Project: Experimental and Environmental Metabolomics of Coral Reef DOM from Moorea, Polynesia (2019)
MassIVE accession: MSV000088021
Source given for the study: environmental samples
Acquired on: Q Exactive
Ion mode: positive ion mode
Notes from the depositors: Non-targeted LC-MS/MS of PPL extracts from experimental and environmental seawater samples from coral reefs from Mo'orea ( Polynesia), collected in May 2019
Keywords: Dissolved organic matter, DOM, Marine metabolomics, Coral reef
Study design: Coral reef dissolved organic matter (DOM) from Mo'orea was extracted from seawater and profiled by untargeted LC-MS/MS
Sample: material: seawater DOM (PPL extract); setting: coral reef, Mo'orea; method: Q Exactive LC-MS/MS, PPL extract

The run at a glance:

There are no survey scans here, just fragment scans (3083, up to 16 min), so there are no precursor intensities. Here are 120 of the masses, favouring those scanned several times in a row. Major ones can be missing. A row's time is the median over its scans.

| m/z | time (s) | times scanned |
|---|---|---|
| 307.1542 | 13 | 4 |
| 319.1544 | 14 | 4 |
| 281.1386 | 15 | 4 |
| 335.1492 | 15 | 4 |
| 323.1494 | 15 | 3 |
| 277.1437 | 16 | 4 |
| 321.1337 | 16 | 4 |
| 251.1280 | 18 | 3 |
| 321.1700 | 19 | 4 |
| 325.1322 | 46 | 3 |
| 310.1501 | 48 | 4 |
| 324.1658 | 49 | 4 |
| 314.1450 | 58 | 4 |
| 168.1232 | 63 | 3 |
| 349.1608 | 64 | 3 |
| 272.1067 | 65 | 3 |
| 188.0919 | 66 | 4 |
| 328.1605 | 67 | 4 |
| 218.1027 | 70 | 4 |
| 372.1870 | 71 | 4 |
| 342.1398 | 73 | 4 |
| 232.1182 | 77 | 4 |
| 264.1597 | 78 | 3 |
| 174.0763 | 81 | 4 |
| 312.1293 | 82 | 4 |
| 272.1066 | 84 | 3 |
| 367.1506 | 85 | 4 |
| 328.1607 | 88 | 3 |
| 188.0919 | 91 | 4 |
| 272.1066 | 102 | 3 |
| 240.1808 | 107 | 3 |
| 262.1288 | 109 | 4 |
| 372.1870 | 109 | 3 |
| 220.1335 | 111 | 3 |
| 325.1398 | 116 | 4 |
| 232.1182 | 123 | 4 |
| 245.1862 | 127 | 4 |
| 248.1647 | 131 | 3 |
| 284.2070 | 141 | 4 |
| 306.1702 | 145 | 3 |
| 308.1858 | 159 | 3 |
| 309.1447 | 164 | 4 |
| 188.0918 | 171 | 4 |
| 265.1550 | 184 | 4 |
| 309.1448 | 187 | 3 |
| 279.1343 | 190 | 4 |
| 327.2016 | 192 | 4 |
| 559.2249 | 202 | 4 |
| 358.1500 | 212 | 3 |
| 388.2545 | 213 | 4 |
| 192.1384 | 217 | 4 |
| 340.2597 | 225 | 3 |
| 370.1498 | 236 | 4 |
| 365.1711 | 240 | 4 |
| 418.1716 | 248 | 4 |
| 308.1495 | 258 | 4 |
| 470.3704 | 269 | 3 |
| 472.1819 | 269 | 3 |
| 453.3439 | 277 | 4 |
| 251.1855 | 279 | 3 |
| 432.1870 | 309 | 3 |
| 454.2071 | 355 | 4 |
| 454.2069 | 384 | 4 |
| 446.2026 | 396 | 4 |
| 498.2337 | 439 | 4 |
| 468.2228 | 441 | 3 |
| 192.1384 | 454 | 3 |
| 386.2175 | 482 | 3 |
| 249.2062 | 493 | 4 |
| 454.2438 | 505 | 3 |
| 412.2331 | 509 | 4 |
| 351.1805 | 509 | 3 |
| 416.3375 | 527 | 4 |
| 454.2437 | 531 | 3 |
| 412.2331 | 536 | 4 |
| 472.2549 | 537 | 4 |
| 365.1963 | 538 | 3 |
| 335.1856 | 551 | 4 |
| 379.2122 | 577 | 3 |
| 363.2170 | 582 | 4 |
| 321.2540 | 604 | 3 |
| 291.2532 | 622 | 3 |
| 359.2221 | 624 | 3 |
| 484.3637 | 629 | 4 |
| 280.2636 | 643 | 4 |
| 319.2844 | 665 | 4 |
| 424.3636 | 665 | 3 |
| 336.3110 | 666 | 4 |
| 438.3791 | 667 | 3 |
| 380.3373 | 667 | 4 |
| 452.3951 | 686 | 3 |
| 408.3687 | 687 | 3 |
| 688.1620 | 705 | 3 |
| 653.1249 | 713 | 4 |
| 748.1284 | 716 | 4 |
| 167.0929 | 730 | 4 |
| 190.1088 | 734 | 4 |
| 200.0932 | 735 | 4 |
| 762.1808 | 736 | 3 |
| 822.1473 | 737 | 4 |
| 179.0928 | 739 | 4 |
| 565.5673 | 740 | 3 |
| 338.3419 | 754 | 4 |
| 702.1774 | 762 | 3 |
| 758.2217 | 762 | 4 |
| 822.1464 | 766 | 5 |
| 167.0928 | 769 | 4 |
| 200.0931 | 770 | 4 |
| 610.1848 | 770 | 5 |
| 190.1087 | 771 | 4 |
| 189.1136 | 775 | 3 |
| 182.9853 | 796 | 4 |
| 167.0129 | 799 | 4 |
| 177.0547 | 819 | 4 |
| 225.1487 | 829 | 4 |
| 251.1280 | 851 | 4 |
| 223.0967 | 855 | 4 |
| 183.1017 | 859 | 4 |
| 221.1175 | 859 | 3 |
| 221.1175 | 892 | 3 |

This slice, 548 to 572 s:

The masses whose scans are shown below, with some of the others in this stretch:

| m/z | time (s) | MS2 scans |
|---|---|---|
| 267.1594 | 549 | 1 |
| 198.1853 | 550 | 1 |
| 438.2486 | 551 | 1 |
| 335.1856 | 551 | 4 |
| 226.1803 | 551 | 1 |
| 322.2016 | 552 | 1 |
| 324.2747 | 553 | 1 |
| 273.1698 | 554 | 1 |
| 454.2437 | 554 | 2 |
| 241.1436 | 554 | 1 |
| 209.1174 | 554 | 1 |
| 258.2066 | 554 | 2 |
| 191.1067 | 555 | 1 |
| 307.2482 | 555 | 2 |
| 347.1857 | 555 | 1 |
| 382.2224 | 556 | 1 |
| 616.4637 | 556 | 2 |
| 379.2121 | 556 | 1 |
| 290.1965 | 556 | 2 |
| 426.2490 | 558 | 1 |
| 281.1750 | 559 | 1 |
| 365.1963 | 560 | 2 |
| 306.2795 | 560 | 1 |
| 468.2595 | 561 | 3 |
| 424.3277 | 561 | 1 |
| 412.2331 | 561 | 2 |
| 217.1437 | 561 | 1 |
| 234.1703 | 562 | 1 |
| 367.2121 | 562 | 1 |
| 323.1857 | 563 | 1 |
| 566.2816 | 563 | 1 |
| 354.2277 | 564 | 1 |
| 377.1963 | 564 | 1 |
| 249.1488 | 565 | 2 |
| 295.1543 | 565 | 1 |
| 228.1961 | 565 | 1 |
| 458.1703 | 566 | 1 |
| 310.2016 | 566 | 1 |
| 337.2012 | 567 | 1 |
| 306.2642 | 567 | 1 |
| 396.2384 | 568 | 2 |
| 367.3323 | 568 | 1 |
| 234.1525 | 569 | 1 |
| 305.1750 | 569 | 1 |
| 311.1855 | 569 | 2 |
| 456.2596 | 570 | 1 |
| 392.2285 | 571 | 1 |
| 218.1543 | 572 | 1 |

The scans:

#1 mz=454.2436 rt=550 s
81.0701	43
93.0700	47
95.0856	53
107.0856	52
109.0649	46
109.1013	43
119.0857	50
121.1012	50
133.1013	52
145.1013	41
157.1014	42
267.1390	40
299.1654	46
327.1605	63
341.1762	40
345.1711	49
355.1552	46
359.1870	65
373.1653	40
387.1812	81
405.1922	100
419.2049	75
Likely formula C23H32O8 ([M+NH4]+, ion C23H36NO8+).
Fragment ions: 405.1922: C22H29O7+; 387.1812: C22H27O6+; 373.1653: C21H25O6+; 355.1552: C21H23O5+; 345.1711: C20H25O5+; 157.1014: C12H13+; 145.1013: C11H13+; 133.1013: C10H13+; 121.1012: C9H13+; 119.0857: C9H11+; 109.1013: C8H13+; 109.0649: C7H9O+; 107.0856: C8H11+; 95.0856: C7H11+; 93.0700: C7H9+; 81.0701: C6H9+

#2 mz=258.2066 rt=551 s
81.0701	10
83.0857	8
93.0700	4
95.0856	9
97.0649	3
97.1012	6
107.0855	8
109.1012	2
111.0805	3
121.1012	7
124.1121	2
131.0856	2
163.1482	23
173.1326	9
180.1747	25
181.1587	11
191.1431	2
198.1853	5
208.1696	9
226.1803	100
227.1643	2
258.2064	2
Composition C14H28NO3+; not identified further. Likely class: Fatty Acyls.
Fragment ions: 258.2064: C14H28NO3+ precursor; 226.1803: C13H24NO2+ loss of CH4O; 208.1696: C13H22NO+; 198.1853: C12H24NO+ loss of C2H4O2; 181.1587: C12H21O+ loss of C2H7NO2; 180.1747: C12H22N+ loss of C2H6O3; 173.1326: C13H17+; 163.1482: C12H19+; 121.1012: C9H13+; 107.0855: C8H11+; 97.1012: C7H13+; 95.0856: C7H11+; 93.0700: C7H9+; 83.0857: C6H11+; 81.0701: C6H9+

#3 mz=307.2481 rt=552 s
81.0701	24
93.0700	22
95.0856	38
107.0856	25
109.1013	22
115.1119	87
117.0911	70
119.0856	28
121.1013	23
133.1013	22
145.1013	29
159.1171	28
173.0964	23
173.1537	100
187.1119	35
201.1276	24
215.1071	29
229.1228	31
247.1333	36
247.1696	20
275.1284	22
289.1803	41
Likely formula C16H34O5 ([M+H]+, ion C16H35O5+).
Fragment ions: 173.1537: C10H21O2+; 159.1171: C12H15+; 145.1013: C11H13+; 133.1013: C10H13+; 121.1013: C9H13+; 119.0856: C9H11+; 117.0911: C6H13O2+; 115.1119: C7H15O+; 109.1013: C8H13+; 107.0856: C8H11+; 95.0856: C7H11+; 93.0700: C7H9+; 81.0701: C6H9+
Possible structures for C16H34O5 [M+H]+ (probability): 0.09 CCCCOCC(C)OCC(C)OCC(C)OCC(C)O; 0.04 2-[2-[2-(2-butoxypropoxy)propoxy]propoxy]propan-1-ol, CCCCOC(C)COC(C)COC(C)COC(C)CO; 0.87 something else

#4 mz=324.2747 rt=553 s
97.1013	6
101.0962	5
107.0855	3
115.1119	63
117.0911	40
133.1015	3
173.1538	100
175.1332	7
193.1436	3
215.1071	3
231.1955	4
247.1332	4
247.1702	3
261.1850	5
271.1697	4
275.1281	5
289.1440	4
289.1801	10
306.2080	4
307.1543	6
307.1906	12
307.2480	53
Elutes with scan 3, and together they fit one molecule, C16H34O5, as [M+H]+ there and [M+NH4]+ here. So this ion is probably C16H38NO5+.
Fragment ions: 307.2480: C16H35O5+ loss of NH3; 231.1955: C13H27O3+; 175.1332: C9H19O3+; 173.1538: C10H21O2+; 117.0911: C6H13O2+; 115.1119: C7H15O+; 101.0962: C6H13O+; 97.1013: C7H13+
Possible structures for C16H34O5 [M+NH4]+ (probability): 0.45 CCCCOCC(C)OCC(C)OCC(C)OCC(C)O; 0.16 3-[3-[3-(3-butoxypropoxy)propoxy]propoxy]propan-1-ol, CCCCOCCCOCCCOCCCOCCCO; 0.04 2-[2-[2-(2-butoxypropoxy)propoxy]propoxy]propan-1-ol, CCCCOC(C)COC(C)COC(C)COC(C)CO; 0.35 something else

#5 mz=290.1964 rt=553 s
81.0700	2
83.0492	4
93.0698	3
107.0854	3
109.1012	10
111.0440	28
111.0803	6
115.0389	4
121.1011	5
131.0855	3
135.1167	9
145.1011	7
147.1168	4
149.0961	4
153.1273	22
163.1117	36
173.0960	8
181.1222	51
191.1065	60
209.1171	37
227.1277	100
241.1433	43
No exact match. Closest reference: 4-Oxododecanedioic acid, O=C(O)CCCCCCCC(=O)CCC(=O)O ([M+NH4]+ 262.1649), shifted by +28.0313 (+C2H4). (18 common, 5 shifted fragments) Likely C14H24O5, observed as [M+NH4]+. Reads as C2H4 more (chain two carbons longer, or two methyls). The formula is firmer than the structure.
Fragment ions: 227.1277: C12H19O4+; 209.1171: C12H17O3+; 191.1065: C12H15O2+; 181.1222: C11H17O2+; 173.0960: C12H13O+; 163.1117: C11H15O+; 153.1273: C10H17O+; 149.0961: C10H13O+; 147.1168: C11H15+; 145.1011: C11H13+; 135.1167: C10H15+; 121.1011: C9H13+; 111.0803: C7H11O+; 111.0440: C6H7O2+; 109.1012: C8H13+; 107.0854: C8H11+; 93.0698: C7H9+; 83.0492: C5H7O+

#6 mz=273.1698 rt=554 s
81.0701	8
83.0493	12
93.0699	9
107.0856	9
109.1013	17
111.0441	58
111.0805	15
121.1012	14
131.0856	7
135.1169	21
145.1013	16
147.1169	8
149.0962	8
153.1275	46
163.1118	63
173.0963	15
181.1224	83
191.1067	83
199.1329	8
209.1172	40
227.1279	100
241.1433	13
Comes out with scan 5, and the two masses fit one molecule, C14H24O5, as [M+NH4]+ there and [M+H]+ here. So this ion is probably C14H25O5+.
Fragment ions: 241.1433: C13H21O4+ loss of CH4O; 227.1279: C12H19O4+ loss of C2H6O; 209.1172: C12H17O3+; 199.1329: C11H19O3+ loss of C3H6O2; 191.1067: C12H15O2+; 181.1224: C11H17O2+ loss of C3H8O3; 173.0963: C12H13O+; 163.1118: C11H15O+; 153.1275: C10H17O+; 149.0962: C10H13O+; 147.1169: C11H15+; 145.1013: C11H13+; 135.1169: C10H15+; 131.0856: C10H11+; 121.1012: C9H13+; 111.0805: C7H11O+; 111.0441: C6H7O2+; 109.1013: C8H13+; 107.0856: C8H11+; 93.0699: C7H9+; 83.0493: C5H7O+; 81.0701: C6H9+

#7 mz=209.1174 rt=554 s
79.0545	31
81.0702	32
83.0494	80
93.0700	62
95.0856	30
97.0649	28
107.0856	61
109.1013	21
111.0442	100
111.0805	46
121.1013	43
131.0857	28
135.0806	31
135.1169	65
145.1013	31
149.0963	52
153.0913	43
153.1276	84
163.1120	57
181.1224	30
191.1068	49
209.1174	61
Composition C12H17O3+; not identified further.
Fragment ions: 209.1174: C12H17O3+ precursor; 191.1068: C12H15O2+ loss of H2O; 181.1224: C11H17O2+ loss of CO; 163.1120: C11H15O+ loss of CH2O2; 153.1276: C10H17O+ loss of C2O2; 153.0913: C9H13O2+ loss of C3H4O; 149.0963: C10H13O+ loss of C2H4O2; 145.1013: C11H13+ loss of CH2O2 + H2O; 135.1169: C10H15+ loss of C2H2O3; 135.0806: C9H11O+ loss of C3H6O2; 131.0857: C10H11+ loss of C2H6O3; 121.1013: C9H13+ loss of C3H4O3; 111.0805: C7H11O+ loss of C5H6O2; 111.0442: C6H7O2+ loss of C6H10O; 109.1013: C8H13+; 107.0856: C8H11+; 97.0649: C6H9O+; 95.0856: C7H11+; 93.0700: C7H9+; 83.0494: C5H7O+; 81.0702: C6H9+; 79.0545: C6H7+

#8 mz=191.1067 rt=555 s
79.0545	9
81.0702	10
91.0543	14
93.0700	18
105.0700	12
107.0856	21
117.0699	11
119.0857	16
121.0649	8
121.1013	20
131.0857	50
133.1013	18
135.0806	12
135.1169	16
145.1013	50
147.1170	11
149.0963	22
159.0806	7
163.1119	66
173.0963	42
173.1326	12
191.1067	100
Composition C12H15O2+; not identified further.
Fragment ions: 191.1067: C12H15O2+ precursor; 173.0963: C12H13O+ loss of H2O; 163.1119: C11H15O+ loss of CO; 159.0806: C11H11O+ loss of CH4O; 149.0963: C10H13O+ loss of C2H2O; 147.1170: C11H15+ loss of CO2; 145.1013: C11H13+ loss of CH2O2; 135.1169: C10H15+ loss of C2O2; 135.0806: C9H11O+ loss of C3H4O; 133.1013: C10H13+ loss of C2H2O2; 131.0857: C10H11+ loss of C2H4O2; 121.1013: C9H13+ loss of C3H2O2; 121.0649: C8H9O+ loss of C4H6O; 119.0857: C9H11+ loss of C3H4O2; 117.0699: C9H9+ loss of C3H6O2; 107.0856: C8H11+ loss of C4H4O2; 105.0700: C8H9+ loss of C4H6O2; 93.0700: C7H9+ loss of C5H6O2; 91.0543: C7H7+; 81.0702: C6H9+; 79.0545: C6H7+

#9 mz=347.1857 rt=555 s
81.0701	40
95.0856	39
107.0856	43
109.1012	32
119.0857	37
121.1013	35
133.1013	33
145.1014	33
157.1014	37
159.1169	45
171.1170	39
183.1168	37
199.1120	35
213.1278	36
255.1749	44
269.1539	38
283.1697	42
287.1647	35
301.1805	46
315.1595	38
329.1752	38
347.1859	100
Composition C20H27O5+; not identified further.
Fragment ions: 347.1859: C20H27O5+ precursor; 329.1752: C20H25O4+ loss of H2O; 315.1595: C19H23O4+ loss of CH4O; 301.1805: C19H25O3+ loss of CH2O2; 287.1647: C18H23O3+ loss of C2H4O2; 283.1697: C19H23O2+ loss of CH2O2 + H2O; 269.1539: C18H21O2+ loss of C2H6O3; 255.1749: C18H23O+ loss of C2H4O4; 213.1278: C15H17O+; 199.1120: C14H15O+; 183.1168: C14H15+; 171.1170: C13H15+; 159.1169: C12H15+; 157.1014: C12H13+; 145.1014: C11H13+; 133.1013: C10H13+; 121.1013: C9H13+; 119.0857: C9H11+; 109.1012: C8H13+; 107.0856: C8H11+; 95.0856: C7H11+; 81.0701: C6H9+

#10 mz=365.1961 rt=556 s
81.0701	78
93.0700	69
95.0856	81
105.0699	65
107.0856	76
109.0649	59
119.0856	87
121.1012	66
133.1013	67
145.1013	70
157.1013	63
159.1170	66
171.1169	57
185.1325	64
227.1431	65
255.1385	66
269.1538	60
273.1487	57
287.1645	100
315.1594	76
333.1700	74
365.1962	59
Composition C20H29O6+; not identified further.
Fragment ions: 365.1962: C20H29O6+ precursor; 333.1700: C19H25O5+ loss of CH4O; 315.1594: C19H23O4+; 287.1645: C18H23O3+ loss of C2H6O3; 273.1487: C17H21O3+ loss of C3H8O3; 269.1538: C18H21O2+; 255.1385: C17H19O2+; 227.1431: C16H19O+; 185.1325: C14H17+; 171.1169: C13H15+; 159.1170: C12H15+; 157.1013: C12H13+; 145.1013: C11H13+; 133.1013: C10H13+; 121.1012: C9H13+; 119.0856: C9H11+; 109.0649: C7H9O+; 107.0856: C8H11+; 105.0699: C8H9+; 95.0856: C7H11+; 93.0700: C7H9+; 81.0701: C6H9+

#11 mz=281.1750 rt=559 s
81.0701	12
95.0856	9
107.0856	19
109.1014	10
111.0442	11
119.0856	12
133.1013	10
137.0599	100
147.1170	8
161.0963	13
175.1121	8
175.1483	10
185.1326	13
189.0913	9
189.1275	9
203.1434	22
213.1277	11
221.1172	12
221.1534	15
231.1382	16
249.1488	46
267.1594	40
Likely formula C16H24O4 ([M+H]+, ion C16H25O4+).
Fragment ions: 267.1594: C15H23O4+ loss of CH2; 249.1488: C15H21O3+ loss of CH4O; 231.1382: C15H19O2+; 221.1534: C14H21O2+ loss of C2H4O2; 221.1172: C13H17O3+ loss of C3H8O; 213.1277: C15H17O+; 203.1434: C14H19O+ loss of C2H6O3; 189.1275: C13H17O+ loss of C3H8O3; 185.1326: C14H17+; 175.1483: C13H19+; 175.1121: C12H15O+; 161.0963: C11H13O+; 147.1170: C11H15+; 137.0599: C8H9O2+; 133.1013: C10H13+; 119.0856: C9H11+; 111.0442: C6H7O2+; 109.1014: C8H13+; 107.0856: C8H11+; 95.0856: C7H11+; 81.0701: C6H9+

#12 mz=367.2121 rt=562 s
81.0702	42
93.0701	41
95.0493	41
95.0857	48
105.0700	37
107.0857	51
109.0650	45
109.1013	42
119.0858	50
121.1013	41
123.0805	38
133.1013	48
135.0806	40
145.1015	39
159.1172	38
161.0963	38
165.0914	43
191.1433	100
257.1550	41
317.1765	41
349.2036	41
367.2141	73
Likely formula C20H30O6 ([M+H]+, ion C20H31O6+).
Fragment ions: 367.2141: C20H31O6+ precursor; 191.1433: C13H19O+; 165.0914: C10H13O2+; 161.0963: C11H13O+; 159.1172: C12H15+; 145.1015: C11H13+; 135.0806: C9H11O+; 133.1013: C10H13+; 123.0805: C8H11O+; 121.1013: C9H13+; 119.0858: C9H11+; 109.1013: C8H13+; 109.0650: C7H9O+; 107.0857: C8H11+; 105.0700: C8H9+; 95.0857: C7H11+; 95.0493: C6H7O+; 93.0701: C7H9+; 81.0702: C6H9+

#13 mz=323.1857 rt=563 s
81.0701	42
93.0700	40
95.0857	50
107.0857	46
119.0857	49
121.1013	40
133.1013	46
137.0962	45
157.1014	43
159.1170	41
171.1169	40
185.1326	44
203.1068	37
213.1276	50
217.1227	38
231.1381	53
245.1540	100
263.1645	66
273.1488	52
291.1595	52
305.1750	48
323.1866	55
Likely formula C18H26O5 ([M+H]+, ion C18H27O5+).
Fragment ions: 323.1866: C18H27O5+ precursor; 305.1750: C18H25O4+ loss of H2O; 291.1595: C17H23O4+ loss of CH4O; 273.1488: C17H21O3+; 263.1645: C16H23O3+ loss of C2H4O2; 245.1540: C16H21O2+ loss of C2H6O3; 231.1381: C15H19O2+ loss of C3H8O3; 217.1227: C14H17O2+; 213.1276: C15H17O+; 203.1068: C13H15O2+; 185.1326: C14H17+; 171.1169: C13H15+; 159.1170: C12H15+; 157.1014: C12H13+; 137.0962: C9H13O+; 133.1013: C10H13+; 121.1013: C9H13+; 119.0857: C9H11+; 107.0857: C8H11+; 95.0857: C7H11+; 93.0700: C7H9+; 81.0701: C6H9+

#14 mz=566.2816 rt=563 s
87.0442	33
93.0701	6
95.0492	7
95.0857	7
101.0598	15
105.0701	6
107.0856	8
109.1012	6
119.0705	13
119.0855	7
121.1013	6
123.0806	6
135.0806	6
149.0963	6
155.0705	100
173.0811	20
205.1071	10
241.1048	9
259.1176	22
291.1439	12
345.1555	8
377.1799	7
Likely formula C25H40O13 ([M+NH4]+, ion C25H44NO13+).
Fragment ions: 345.1555: C16H25O8+; 291.1439: C13H23O7+; 259.1176: C12H19O6+; 205.1071: C9H17O5+; 173.0811: C8H13O4+; 155.0705: C8H11O3+; 149.0963: C10H13O+; 135.0806: C9H11O+; 123.0806: C8H11O+; 121.1013: C9H13+; 119.0855: C9H11+; 119.0705: C5H11O3+; 109.1012: C8H13+; 107.0856: C8H11+; 105.0701: C8H9+; 101.0598: C5H9O2+; 95.0857: C7H11+; 95.0492: C6H7O+; 93.0701: C7H9+; 87.0442: C4H7O2+

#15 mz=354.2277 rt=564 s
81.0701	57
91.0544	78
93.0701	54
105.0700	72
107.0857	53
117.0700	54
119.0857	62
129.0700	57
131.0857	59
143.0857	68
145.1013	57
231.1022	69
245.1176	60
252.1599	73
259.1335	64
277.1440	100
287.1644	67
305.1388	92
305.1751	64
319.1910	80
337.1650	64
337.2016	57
Composition C19H32NO5+; not identified further.
Fragment ions: 337.2016: C19H29O5+ loss of NH3; 319.1910: C19H27O4+ loss of H2O + NH3; 305.1751: C18H25O4+; 287.1644: C18H23O3+; 277.1440: C16H21O4+; 259.1335: C16H19O3+; 252.1599: C14H22NO3+; 145.1013: C11H13+; 143.0857: C11H11+; 131.0857: C10H11+; 129.0700: C10H9+; 119.0857: C9H11+; 117.0700: C9H9+; 107.0857: C8H11+; 105.0700: C8H9+; 93.0701: C7H9+; 91.0544: C7H7+; 81.0701: C6H9+

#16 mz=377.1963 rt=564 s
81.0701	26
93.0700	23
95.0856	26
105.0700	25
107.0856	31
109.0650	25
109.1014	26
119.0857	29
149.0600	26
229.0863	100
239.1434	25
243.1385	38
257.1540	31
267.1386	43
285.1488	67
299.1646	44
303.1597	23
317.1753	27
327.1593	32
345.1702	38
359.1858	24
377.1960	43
Composition C21H29O6+; not identified further.
Fragment ions: 377.1960: C21H29O6+ precursor; 359.1858: C21H27O5+ loss of H2O; 345.1702: C20H25O5+ loss of CH4O; 327.1593: C20H23O4+; 317.1753: C19H25O4+ loss of C2H4O2; 303.1597: C18H23O4+ loss of C3H6O2; 299.1646: C19H23O3+ loss of C2H6O3; 285.1488: C18H21O3+ loss of C3H8O3; 267.1386: C18H19O2+; 257.1540: C17H21O2+; 243.1385: C16H19O2+; 239.1434: C17H19O+; 229.0863: C14H13O3+; 149.0600: C9H9O2+; 119.0857: C9H11+; 109.1014: C8H13+; 109.0650: C7H9O+; 107.0856: C8H11+; 105.0700: C8H9+; 95.0856: C7H11+; 93.0700: C7H9+; 81.0701: C6H9+

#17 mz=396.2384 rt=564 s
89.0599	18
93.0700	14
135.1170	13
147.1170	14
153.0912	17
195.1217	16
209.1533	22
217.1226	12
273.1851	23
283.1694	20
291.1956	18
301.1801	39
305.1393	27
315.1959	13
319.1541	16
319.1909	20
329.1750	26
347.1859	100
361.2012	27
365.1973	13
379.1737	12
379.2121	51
Likely formula C21H30O6 ([M+NH4]+, ion C21H34NO6+).
Fragment ions: 379.2121: C21H31O6+ loss of NH3; 365.1973: C20H29O6+ loss of CH5N; 361.2012: C21H29O5+ loss of H2O + NH3; 347.1859: C20H27O5+; 329.1750: C20H25O4+; 319.1909: C19H27O4+ loss of C2H7NO2; 319.1541: C18H23O5+; 315.1959: C20H27O3+; 301.1801: C19H25O3+; 291.1956: C18H27O3+; 283.1694: C19H23O2+; 273.1851: C18H25O2+; 217.1226: C14H17O2+; 209.1533: C13H21O2+; 153.0912: C9H13O2+; 147.1170: C11H15+; 135.1170: C10H15+; 93.0700: C7H9+

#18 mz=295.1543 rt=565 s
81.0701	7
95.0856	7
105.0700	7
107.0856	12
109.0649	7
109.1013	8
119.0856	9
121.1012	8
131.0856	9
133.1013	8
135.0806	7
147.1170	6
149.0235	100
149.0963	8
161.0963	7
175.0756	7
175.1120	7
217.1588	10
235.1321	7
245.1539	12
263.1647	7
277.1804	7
Likely formula C16H22O5 ([M+H]+, ion C16H23O5+). Likely class: Benzene and substituted derivatives.
Fragment ions: 217.1588: C15H21O+ loss of CH2O4; 175.1120: C12H15O+; 175.0756: C11H11O2+; 161.0963: C11H13O+; 149.0963: C10H13O+; 149.0235: C8H5O3+; 147.1170: C11H15+; 135.0806: C9H11O+; 133.1013: C10H13+; 131.0856: C10H11+; 121.1012: C9H13+; 119.0856: C9H11+; 109.1013: C8H13+; 109.0649: C7H9O+; 107.0856: C8H11+; 105.0700: C8H9+; 95.0856: C7H11+; 81.0701: C6H9+

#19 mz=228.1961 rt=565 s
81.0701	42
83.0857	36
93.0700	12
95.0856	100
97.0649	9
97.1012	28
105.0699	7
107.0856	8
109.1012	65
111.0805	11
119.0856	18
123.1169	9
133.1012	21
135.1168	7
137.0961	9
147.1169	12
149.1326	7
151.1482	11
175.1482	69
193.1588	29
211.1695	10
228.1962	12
Composition C13H26NO2+; not identified further.
Fragment ions: 228.1962: C13H26NO2+ precursor; 211.1695: C13H23O2+ loss of NH3; 193.1588: C13H21O+ loss of H2O + NH3; 175.1482: C13H19+ loss of 2 H2O + NH3; 151.1482: C11H19+ loss of C2H7NO2; 149.1326: C11H17+; 147.1169: C11H15+; 135.1168: C10H15+; 133.1012: C10H13+; 123.1169: C9H15+; 119.0856: C9H11+; 111.0805: C7H11O+; 109.1012: C8H13+; 107.0856: C8H11+; 105.0699: C8H9+; 97.1012: C7H13+; 97.0649: C6H9O+; 95.0856: C7H11+; 93.0700: C7H9+; 83.0857: C6H11+; 81.0701: C6H9+

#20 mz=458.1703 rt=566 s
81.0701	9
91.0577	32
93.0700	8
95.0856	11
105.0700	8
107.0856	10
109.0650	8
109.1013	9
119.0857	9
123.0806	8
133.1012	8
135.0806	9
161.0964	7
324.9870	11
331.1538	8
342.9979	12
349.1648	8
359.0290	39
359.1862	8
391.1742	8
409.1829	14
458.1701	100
Likely siloxane background ion. A better scan would help confirm this.

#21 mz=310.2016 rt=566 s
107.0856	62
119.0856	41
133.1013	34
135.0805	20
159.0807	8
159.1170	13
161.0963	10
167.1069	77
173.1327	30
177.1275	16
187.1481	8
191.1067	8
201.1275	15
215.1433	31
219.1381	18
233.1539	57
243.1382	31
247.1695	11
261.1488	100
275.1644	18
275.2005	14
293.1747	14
Likely formula C17H24O4 ([M+NH4]+, ion C17H28NO4+).
Fragment ions: 293.1747: C17H25O4+ loss of NH3; 275.1644: C17H23O3+ loss of H2O + NH3; 261.1488: C16H21O3+; 247.1695: C16H23O2+ loss of CH5NO2; 243.1382: C16H19O2+; 233.1539: C15H21O2+ loss of C2H7NO2; 219.1381: C14H19O2+ loss of C3H9NO2; 215.1433: C15H19O+; 201.1275: C14H17O+; 191.1067: C12H15O2+; 187.1481: C14H19+; 177.1275: C12H17O+; 173.1327: C13H17+; 167.1069: C10H15O2+; 161.0963: C11H13O+; 159.1170: C12H15+; 159.0807: C11H11O+; 135.0805: C9H11O+; 133.1013: C10H13+; 119.0856: C9H11+; 107.0856: C8H11+

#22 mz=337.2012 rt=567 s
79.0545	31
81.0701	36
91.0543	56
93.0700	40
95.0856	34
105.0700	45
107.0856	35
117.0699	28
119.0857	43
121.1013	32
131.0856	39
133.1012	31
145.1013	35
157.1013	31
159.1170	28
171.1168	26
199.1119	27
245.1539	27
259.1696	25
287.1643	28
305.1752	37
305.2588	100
Composition C19H29O5+; not identified further.
Fragment ions: 305.1752: C18H25O4+ loss of CH4O; 287.1643: C18H23O3+; 259.1696: C17H23O2+ loss of C2H6O3; 245.1539: C16H21O2+ loss of C3H8O3; 171.1168: C13H15+; 159.1170: C12H15+; 157.1013: C12H13+; 145.1013: C11H13+; 133.1012: C10H13+; 131.0856: C10H11+; 121.1013: C9H13+; 119.0857: C9H11+; 117.0699: C9H9+; 107.0856: C8H11+; 105.0700: C8H9+; 95.0856: C7H11+; 93.0700: C7H9+; 91.0543: C7H7+; 81.0701: C6H9+; 79.0545: C6H7+

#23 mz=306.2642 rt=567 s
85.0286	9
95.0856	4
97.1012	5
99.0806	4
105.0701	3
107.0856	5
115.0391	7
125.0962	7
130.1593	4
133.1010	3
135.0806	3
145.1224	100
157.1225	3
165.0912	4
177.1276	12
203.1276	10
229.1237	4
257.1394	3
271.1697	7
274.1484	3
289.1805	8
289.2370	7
Tentative composition C16H36NO4+.
Fragment ions: 289.2370: C16H33O4+ loss of NH3; 145.1224: C8H17O2+; 125.0962: C8H13O+; 115.0391: C5H7O3+; 107.0856: C8H11+; 99.0806: C6H11O+; 97.1012: C7H13+; 95.0856: C7H11+; 85.0286: C4H5O2+

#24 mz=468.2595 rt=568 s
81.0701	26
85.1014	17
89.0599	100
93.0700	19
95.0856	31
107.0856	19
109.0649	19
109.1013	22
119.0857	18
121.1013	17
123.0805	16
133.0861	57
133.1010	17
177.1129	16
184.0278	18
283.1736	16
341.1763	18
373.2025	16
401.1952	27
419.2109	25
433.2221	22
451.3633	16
Likely formula C24H34O8 ([M+NH4]+, ion C24H38NO8+).
Fragment ions: 433.2221: C24H33O7+ loss of H2O + NH3; 401.1952: C23H29O6+; 373.2025: C22H29O5+; 177.1129: C8H17O4+; 133.1010: C10H13+; 133.0861: C6H13O3+; 123.0805: C8H11O+; 121.1013: C9H13+; 119.0857: C9H11+; 109.1013: C8H13+; 109.0649: C7H9O+; 107.0856: C8H11+; 95.0856: C7H11+; 93.0700: C7H9+; 89.0599: C4H9O2+; 85.1014: C6H13+; 81.0701: C6H9+

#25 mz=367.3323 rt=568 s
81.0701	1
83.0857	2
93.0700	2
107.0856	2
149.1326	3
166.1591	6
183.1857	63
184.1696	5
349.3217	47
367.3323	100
[M+H]+ of C22H42N2O2, probably 1,13-diazacyclotetracosane-2,14-dione, O=C1CCCCCCCCCCNC(=O)CCCCCCCCCCN1. Likely class: Lactams.
Fragment ions: 367.3323: C22H43N2O2+ precursor; 349.3217: C22H41N2O+ loss of H2O; 184.1696: C11H22NO+; 183.1857: C11H23N2+; 166.1591: C11H20N+; 149.1326: C11H17+
Possible structures for C22H42N2O2 [M+H]+ (probability): 0.77 1,13-diazacyclotetracosane-2,14-dione, O=C1CCCCCCCCCCNC(=O)CCCCCCCCCCN1; 0.23 something else

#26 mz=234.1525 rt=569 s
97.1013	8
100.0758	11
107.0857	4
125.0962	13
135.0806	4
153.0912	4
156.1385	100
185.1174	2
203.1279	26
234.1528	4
Tentative formulas, best first: C11H24NO2S+, score 0.72. If right, neutral C11H23NO2S, [M+H]+. Under C11H24NO2S+: peaks explained: 156.1385 C9H18NO+, 125.0962 C8H13O+, 100.0758 C5H10NO+, 97.1013 C7H13+.

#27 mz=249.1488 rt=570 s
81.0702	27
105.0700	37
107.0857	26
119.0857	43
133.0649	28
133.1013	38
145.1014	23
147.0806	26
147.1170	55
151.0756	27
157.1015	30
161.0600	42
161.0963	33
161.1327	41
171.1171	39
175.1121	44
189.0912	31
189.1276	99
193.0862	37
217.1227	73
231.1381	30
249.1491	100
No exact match. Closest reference: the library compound, COC(=O)C1=CC(O)C23OOC1CC2(C)CCC3C(C)C ([M+H-2H2O]+ 261.1485), shifted by -12.0000 (-C). 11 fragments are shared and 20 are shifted. That gives C15H21O3+. Treat the relationship as a lead only.
Fragment ions: 249.1491: C15H21O3+ precursor; 231.1381: C15H19O2+ loss of H2O; 217.1227: C14H17O2+ loss of CH4O; 193.0862: C11H13O3+ loss of C4H8; 189.1276: C13H17O+ loss of C2H4O2; 175.1121: C12H15O+ loss of C3H6O2; 171.1171: C13H15+ loss of C2H6O3; 161.1327: C12H17+ loss of C3H4O3; 161.0963: C11H13O+ loss of C4H8O2; 161.0600: C10H9O2+ loss of C5H12O; 157.1015: C12H13+ loss of C3H8O3; 151.0756: C9H11O2+ loss of C6H10O; 147.1170: C11H15+; 147.0806: C10H11O+; 145.1014: C11H13+; 133.1013: C10H13+; 133.0649: C9H9O+; 119.0857: C9H11+; 107.0857: C8H11+; 105.0700: C8H9+; 81.0702: C6H9+

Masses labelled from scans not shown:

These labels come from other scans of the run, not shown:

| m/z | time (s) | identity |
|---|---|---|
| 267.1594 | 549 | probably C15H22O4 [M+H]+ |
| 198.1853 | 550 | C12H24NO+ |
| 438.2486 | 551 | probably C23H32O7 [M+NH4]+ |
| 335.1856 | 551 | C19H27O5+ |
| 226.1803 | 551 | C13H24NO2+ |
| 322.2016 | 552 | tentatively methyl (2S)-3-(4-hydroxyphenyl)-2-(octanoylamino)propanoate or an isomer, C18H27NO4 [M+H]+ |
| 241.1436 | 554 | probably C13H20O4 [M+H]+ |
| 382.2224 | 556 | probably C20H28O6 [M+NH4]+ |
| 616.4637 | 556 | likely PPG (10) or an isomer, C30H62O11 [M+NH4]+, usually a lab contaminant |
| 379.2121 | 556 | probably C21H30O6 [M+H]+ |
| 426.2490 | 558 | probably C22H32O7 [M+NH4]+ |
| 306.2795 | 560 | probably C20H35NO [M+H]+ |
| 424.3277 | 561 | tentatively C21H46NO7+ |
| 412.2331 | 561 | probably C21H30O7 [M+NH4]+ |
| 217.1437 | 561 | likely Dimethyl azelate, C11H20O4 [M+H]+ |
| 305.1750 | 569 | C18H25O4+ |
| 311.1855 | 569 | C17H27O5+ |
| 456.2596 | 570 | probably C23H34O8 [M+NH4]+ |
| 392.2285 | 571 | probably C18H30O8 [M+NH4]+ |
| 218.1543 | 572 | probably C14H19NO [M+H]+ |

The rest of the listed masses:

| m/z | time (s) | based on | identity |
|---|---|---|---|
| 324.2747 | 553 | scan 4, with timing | probably [M+NH4]+ of the molecule that gives 307.2482 (C16H34O5) |
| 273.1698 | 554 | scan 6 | probably C14H24O5 [M+H]+ |
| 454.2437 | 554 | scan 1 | probably C23H32O8 [M+NH4]+ |
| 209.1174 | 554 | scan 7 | C12H17O3+ |
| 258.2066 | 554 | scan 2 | C14H28NO3+ |
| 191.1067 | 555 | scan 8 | C12H15O2+ |
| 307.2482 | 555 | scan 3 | probably C16H34O5 [M+H]+ |
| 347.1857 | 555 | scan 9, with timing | probably [M+H-H2O]+ of the molecule that gives 382.2224 (C20H28O6) |
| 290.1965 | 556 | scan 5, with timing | probably [M+NH4]+ of the molecule that gives 273.1698 (C14H24O5) |
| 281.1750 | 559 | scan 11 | probably C16H24O4 [M+H]+ |
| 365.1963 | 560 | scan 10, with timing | probably [M+H]+ of the molecule that gives 382.2224 (C20H28O6) |
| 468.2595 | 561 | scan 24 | probably C24H34O8 [M+NH4]+ |
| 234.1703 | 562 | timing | probably [M+NH4]+ of the molecule that gives 217.1437 (likely Dimethyl azelate) |
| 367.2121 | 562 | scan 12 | probably C20H30O6 [M+H]+ |
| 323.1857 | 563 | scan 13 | probably C18H26O5 [M+H]+ |
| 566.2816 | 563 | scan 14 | probably C25H40O13 [M+NH4]+ |
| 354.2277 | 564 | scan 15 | C19H32NO5+ |
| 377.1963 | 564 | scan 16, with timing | probably [M+H-H2O]+ of the molecule that gives 412.2331 (C21H30O7) |
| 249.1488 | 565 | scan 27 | C15H21O3+ |
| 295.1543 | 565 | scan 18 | probably C16H22O5 [M+H]+ |
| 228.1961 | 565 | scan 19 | C13H26NO2+ |
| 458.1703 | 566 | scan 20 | probably a siloxane background ion |
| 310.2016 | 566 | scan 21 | probably C17H24O4 [M+NH4]+ |
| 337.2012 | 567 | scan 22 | C19H29O5+ |
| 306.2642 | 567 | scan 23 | tentatively C16H36NO4+ |
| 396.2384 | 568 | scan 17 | probably C21H30O6 [M+NH4]+ |
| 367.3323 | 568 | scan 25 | likely 1,13-diazacyclotetracosane-2,14-dione, C22H42N2O2 [M+H]+, usually a lab contaminant |
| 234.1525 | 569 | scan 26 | unassigned |

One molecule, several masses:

- At 554 s, 2 masses probably come from one molecule, C14H24O5: 273.1698 [M+H]+ and 290.1965 [M+NH4]+.
- At 555 s, 2 masses probably come from one molecule, C16H34O5: 307.2482 [M+H]+ and 324.2747 [M+NH4]+.
- At 556 s, 3 masses probably come from one molecule, C20H28O6: 382.2224 [M+NH4]+, 365.1963 [M+H]+ and 347.1857 [M+H-H2O]+.
- At 561 s, 2 masses probably come from one molecule, C21H30O7: 412.2331 [M+NH4]+ and 377.1963 [M+H-H2O]+.
- At 561 s, 2 masses probably come from one molecule, likely Dimethyl azelate (C11H20O4): 217.1437 [M+H]+ and 234.1703 [M+NH4]+.